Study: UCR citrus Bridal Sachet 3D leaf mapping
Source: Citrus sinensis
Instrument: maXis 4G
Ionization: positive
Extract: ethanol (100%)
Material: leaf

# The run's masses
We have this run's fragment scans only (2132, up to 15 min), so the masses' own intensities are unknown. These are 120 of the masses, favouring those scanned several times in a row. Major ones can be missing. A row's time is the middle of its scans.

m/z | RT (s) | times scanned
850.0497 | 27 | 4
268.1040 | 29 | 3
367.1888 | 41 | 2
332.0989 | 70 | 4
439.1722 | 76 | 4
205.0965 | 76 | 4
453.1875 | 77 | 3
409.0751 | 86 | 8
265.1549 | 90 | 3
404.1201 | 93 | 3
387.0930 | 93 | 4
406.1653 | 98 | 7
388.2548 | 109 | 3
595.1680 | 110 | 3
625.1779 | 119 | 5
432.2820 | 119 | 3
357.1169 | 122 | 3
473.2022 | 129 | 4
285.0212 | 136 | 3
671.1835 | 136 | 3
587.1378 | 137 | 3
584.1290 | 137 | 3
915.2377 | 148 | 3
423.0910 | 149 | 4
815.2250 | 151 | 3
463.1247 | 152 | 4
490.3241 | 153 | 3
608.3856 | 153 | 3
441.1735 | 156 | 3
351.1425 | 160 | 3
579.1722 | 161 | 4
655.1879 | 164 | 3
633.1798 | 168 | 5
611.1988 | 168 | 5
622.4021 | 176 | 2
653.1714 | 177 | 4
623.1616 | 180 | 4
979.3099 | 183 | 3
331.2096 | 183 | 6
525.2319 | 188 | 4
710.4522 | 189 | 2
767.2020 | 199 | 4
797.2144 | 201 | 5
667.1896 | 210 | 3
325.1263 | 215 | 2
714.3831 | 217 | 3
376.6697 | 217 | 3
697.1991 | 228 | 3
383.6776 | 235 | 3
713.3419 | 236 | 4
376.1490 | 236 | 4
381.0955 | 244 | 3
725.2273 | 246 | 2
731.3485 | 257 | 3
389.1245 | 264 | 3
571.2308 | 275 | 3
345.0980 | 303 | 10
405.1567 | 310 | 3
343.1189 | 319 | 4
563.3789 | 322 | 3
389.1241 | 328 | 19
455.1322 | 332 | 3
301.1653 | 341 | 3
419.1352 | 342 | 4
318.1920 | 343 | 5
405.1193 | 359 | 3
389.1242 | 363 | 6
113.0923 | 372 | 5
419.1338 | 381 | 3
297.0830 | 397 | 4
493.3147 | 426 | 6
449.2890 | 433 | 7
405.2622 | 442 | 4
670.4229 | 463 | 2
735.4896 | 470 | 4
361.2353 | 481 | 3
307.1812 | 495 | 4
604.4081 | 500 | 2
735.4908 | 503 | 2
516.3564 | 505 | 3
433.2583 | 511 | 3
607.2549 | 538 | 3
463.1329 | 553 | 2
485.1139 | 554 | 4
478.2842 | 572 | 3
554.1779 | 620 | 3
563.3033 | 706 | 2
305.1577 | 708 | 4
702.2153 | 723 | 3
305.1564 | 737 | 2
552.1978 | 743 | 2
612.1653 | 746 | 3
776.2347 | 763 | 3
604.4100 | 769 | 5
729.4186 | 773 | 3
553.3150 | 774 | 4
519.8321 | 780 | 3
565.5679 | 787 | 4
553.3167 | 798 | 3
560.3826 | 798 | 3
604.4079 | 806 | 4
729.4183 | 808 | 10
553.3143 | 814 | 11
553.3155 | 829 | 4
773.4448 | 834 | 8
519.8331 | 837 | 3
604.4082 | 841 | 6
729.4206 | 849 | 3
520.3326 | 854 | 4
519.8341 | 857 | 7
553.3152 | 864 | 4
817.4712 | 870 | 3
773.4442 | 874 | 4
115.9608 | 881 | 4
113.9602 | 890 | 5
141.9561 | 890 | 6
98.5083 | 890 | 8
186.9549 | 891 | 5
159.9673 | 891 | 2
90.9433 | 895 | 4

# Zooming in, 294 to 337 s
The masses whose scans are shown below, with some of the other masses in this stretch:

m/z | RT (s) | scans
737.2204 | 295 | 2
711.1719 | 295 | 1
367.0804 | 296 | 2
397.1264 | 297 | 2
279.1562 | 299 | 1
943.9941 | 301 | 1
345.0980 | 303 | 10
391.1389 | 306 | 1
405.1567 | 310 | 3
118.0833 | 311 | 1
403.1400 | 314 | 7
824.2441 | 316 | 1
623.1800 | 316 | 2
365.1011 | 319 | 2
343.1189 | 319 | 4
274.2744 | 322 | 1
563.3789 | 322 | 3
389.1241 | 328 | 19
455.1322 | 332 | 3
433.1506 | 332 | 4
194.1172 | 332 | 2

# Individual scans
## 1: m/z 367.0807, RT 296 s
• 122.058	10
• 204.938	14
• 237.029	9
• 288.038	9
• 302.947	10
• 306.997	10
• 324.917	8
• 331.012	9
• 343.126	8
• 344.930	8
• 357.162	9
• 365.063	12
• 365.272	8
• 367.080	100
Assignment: Best ion formula, uncertain: C18H16NaO7+. A better scan would help confirm this.

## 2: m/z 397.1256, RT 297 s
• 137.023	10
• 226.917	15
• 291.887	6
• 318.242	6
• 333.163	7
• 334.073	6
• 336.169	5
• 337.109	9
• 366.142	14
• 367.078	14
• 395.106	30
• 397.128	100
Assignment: Best ion formula, uncertain: C20H22NaO7+. A better scan would help confirm this.

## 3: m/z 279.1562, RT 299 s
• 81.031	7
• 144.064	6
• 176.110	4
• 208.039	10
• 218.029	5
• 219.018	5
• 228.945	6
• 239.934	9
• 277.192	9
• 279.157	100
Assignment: Best ion formula, uncertain: C14H24NaO4+. Another ion of the same compound would help confirm this.

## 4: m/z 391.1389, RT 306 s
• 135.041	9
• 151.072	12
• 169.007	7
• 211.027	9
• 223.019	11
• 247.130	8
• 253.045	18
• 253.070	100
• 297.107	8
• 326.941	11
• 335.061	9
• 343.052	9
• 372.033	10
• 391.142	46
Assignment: Best ion formula, uncertain: C20H23O8+. A better scan would help confirm this.

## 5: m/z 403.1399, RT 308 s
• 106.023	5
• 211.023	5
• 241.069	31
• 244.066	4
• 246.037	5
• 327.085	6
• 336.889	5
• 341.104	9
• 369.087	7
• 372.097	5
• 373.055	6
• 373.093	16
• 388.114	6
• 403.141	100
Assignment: Likely formula C21H22O8 ([M+H]+, ion C21H23O8+). A better scan would help confirm this.
Ranked candidates for C21H22O8 [M+H]+:
Nobiletin, COc1ccc(-c2cc(=O)c3c(OC)c(OC)c(OC)c(OC)c3o2)cc1OC: 0.11
2-(2,6-dimethoxyphenyl)-5,6,7,8-tetramethoxychromen-4-one, COc1cccc(OC)c1-c1cc(=O)c2c(OC)c(OC)c(OC)c(OC)c2o1: 0.05
COc1ccc(OC)c(-c2cc(=O)c3c(OC)c(OC)c(OC)c(OC)c3o2)c1: 0.04
COc1ccc(C=C2Oc3c(OC)c(OC)c(OC)c(OC)c3C2=O)cc1OC (in silico): 0.04
other: 0.76

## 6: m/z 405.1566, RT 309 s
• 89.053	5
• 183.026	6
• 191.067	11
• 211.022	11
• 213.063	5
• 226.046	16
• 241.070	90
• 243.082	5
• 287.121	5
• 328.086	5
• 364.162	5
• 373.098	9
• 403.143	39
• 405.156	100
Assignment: Likely formula C21H24O8 ([M+H]+, ion C21H25O8+). A better scan would help confirm this.
Ranked candidates for C21H24O8 [M+H]+:
Citromitin, COc1ccc(C2CC(=O)c3c(OC)c(OC)c(OC)c(OC)c3O2)cc1OC: 0.37
COc1c(C)cc(C2CC(=O)c3c(OC)c(OC)c(OC)c(OC)c3O2)cc1O: 0.05
COc1ccc(C=CC(=O)c2c(O)c(OC)c(OC)c(OC)c2OC)cc1OC: 0.05
other: 0.53

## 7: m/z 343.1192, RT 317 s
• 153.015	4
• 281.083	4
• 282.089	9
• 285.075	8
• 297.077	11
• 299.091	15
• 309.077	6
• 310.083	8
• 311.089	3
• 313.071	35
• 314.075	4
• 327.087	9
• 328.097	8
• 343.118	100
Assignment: Fragments: 327.087 C18H15O6+, 313.071 C17H13O6+, 309.077 C18H13O5+, 299.091 C17H15O5+, 297.077 C17H13O5+, 285.075 C16H13O5+. Level 2: Scutellarein tetramethyl ether | C19H18O6 | [M+H]+ | COc1ccc(-c2cc(=O)c3c(OC)c(OC)c(OC)cc3o2)cc1

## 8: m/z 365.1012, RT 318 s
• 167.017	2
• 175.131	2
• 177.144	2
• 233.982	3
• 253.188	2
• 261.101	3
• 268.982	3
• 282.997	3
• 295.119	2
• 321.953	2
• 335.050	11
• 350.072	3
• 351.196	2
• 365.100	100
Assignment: Comes out with scan 7, and together they fit one molecule, C19H18O6, as [M+H]+ there and [M+Na]+ here. That would make the ion C19H18NaO6+.

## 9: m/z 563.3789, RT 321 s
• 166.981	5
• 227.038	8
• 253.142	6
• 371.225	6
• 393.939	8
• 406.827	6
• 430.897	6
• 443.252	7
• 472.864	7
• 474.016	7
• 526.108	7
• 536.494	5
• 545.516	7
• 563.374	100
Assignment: The ion is C27H56NaO10+. Another ion of the same compound would help confirm this.

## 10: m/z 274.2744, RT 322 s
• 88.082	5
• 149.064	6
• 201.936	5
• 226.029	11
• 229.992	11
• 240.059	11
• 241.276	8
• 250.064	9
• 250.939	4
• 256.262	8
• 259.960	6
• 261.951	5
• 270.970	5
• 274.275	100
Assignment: Neutral losses: H2O to 256.262. Best ion formula, uncertain: C16H36NO2+. A better scan would help confirm this.

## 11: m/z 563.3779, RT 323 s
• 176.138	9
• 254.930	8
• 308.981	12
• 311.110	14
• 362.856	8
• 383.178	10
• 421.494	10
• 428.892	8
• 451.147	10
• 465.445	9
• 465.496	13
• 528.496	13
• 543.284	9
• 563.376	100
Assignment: Best ion formula, uncertain: C27H56NaO10+. Another ion of the same compound would help confirm this.

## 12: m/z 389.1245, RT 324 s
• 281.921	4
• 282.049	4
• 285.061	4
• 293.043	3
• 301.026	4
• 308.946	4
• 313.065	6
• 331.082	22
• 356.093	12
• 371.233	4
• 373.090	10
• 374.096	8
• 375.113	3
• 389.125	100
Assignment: Assigned product ions: 373.090 C19H17O8+, 331.082 C17H15O7+, 293.043 C17H9O5+, 285.061 C12H13O8+. Likely Artemetin, COc1ccc(-c2oc3cc(OC)c(OC)c(O)c3c(=O)c2OC)cc1OC or a close isomer (C20H20O8, [M+H]+).
Ranked candidates for C20H20O8 [M+H]+:
Artemetin, COc1ccc(-c2oc3cc(OC)c(OC)c(O)c3c(=O)c2OC)cc1OC: 0.33
other: 0.67

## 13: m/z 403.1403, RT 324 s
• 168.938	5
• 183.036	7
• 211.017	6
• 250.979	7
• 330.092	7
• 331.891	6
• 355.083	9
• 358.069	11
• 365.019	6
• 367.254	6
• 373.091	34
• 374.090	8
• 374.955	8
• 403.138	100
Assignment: Tentatively Nobiletin, COc1ccc(-c2cc(=O)c3c(OC)c(OC)c(OC)c(OC)c3o2)cc1OC or a related isomer (C21H22O8, [M+H]+).

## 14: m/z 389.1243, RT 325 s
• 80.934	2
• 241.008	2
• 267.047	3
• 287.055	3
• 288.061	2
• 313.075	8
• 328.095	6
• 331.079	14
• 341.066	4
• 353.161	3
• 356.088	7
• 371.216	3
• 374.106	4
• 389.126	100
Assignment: Peaks explained: 341.066 C18H13O7+, 331.079 C17H15O7+, 287.055 C15H11O6+. Likely Artemetin, COc1ccc(-c2oc3cc(OC)c(OC)c(O)c3c(=O)c2OC)cc1OC or a close isomer (C20H20O8, [M+H]+).

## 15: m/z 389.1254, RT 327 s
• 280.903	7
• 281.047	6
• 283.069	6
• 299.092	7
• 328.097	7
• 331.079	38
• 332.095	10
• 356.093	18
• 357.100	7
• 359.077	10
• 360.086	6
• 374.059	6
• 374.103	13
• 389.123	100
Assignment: Neutral losses: CH4O to 357.100. Peaks explained: 359.077 C18H15O8+, 331.079 C17H15O7+, 299.092 C17H15O5+. Best ion formula, uncertain: C20H21O8+.

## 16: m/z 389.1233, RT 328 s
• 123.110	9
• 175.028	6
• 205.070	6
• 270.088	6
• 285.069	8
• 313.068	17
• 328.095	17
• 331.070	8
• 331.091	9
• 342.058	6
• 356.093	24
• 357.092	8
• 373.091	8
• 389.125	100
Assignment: Fragments: 373.091 C19H17O8+, 313.068 C17H13O6+, 205.070 C8H13O6+. Best ion formula, uncertain: C20H21O8+.

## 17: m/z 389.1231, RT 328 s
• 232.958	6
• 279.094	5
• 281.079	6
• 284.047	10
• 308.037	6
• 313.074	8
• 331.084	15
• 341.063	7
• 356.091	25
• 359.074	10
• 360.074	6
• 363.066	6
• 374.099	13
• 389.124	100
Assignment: Fragment formulas: 359.074 C18H15O8+, 341.063 C18H13O7+. Likely formula C20H20O8 ([M+H]+, ion C20H21O8+).

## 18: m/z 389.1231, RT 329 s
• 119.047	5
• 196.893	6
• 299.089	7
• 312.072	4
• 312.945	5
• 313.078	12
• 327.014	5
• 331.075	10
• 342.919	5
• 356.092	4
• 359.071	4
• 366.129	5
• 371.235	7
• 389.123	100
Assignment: Best ion formula, uncertain: C20H21O8+. A better scan would help confirm this.

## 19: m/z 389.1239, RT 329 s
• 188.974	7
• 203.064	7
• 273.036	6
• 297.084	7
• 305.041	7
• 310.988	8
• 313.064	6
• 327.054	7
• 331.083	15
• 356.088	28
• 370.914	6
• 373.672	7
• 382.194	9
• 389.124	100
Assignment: Assigned product ions: 331.083 C17H15O7+, 273.036 C14H9O6+. Tentatively Artemetin, COc1ccc(-c2oc3cc(OC)c(OC)c(O)c3c(=O)c2OC)cc1OC or a related isomer (C20H20O8, [M+H]+).

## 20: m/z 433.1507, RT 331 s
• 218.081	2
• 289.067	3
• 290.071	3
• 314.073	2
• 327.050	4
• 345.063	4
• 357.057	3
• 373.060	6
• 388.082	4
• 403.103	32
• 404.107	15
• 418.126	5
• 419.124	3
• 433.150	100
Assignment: Best ion formula, uncertain: C22H25O9+.

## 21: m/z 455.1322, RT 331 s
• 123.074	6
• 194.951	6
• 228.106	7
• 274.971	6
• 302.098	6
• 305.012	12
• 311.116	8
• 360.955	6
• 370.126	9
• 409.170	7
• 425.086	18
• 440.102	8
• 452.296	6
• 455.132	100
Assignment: Best ion formula, uncertain: C22H24NaO9+. A better scan would help confirm this.

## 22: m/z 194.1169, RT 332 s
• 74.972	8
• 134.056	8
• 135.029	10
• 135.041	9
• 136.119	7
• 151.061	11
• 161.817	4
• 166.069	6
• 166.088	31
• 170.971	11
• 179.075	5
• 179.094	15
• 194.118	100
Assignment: [M+H]+ of C11H15NO2, probably Ethyl 4-(dimethylamino)benzoate, CCOC(=O)c1ccc(N(C)C)cc1.

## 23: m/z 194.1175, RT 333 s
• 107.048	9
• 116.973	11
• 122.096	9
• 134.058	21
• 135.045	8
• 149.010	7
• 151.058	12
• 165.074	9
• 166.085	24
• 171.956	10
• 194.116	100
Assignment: Neutral losses: C2H4 to 166.085. Fragments: 166.085 C9H12NO2+, 134.058 C8H8NO+. Likely formula C11H15NO2 ([M+H]+, ion C11H16NO2+).
Ranked candidates for C11H15NO2 [M+H]+:
Ethyl 4-(dimethylamino)benzoate, CCOC(=O)c1ccc(N(C)C)cc1: 0.14
other: 0.86

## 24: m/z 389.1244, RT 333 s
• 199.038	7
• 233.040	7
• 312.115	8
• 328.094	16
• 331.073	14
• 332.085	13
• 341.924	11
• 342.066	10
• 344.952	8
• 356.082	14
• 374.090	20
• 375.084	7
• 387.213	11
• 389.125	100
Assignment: Best ion formula, uncertain: C20H21O8+. A better scan would help confirm this.

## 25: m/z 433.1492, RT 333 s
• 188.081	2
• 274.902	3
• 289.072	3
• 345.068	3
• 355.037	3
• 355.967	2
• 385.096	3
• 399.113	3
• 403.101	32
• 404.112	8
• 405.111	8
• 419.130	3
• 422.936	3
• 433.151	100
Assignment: Fragment formulas: 419.130 C21H23O9+, 403.101 C20H19O9+, 289.072 C15H13O6+. Best ion formula, uncertain: C22H25O9+.

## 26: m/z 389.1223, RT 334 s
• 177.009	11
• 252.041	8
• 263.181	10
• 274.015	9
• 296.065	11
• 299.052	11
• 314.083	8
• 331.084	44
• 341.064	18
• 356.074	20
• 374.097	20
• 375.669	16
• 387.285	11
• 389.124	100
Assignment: The ion is C20H21O8+. A better scan would help confirm this.

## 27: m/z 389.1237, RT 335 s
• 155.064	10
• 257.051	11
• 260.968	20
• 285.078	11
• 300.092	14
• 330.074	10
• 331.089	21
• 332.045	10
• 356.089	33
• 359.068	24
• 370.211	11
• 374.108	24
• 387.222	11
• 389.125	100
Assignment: Best ion formula, uncertain: C20H21O8+. A better scan would help confirm this.

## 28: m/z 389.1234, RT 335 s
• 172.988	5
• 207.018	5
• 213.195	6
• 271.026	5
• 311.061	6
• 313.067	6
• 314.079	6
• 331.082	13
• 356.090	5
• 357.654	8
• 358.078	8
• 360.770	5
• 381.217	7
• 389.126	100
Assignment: Neutral losses: CH5N to 358.078.

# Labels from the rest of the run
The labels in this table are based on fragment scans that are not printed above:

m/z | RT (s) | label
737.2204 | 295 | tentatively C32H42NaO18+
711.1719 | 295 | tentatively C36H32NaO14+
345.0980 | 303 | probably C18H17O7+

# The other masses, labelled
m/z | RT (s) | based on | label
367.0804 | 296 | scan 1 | tentatively C18H16NaO7+
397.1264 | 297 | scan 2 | tentatively C20H22NaO7+
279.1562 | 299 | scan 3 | tentatively C14H24NaO4+
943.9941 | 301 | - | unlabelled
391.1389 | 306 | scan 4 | tentatively C20H23O8+
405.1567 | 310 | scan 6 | probably C21H24O8 [M+H]+
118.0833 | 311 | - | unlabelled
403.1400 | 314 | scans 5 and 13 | tentatively Nobiletin or an isomer, C21H22O8 [M+H]+
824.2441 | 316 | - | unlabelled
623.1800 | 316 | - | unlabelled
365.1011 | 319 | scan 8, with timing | probably [M+Na]+ of the molecule that gives 343.1189 (putatively Scutellarein tetramethyl ether)
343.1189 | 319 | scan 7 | putatively Scutellarein tetramethyl ether, C19H18O6 [M+H]+
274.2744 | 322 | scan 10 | tentatively C16H36NO2+
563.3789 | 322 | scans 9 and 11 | probably C27H56NaO10+
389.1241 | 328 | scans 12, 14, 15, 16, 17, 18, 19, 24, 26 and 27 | likely Artemetin or an isomer, C20H20O8 [M+H]+
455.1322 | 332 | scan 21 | tentatively C22H24NaO9+
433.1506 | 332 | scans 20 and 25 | tentatively C22H25O9+
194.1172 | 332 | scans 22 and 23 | likely Ethyl 4-(dimethylamino)benzoate, C11H15NO2 [M+H]+

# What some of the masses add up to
- At 319 s, 2 masses probably come from one molecule, putatively Scutellarein tetramethyl ether (C19H18O6): 343.1189 [M+H]+ and 365.1011 [M+Na]+.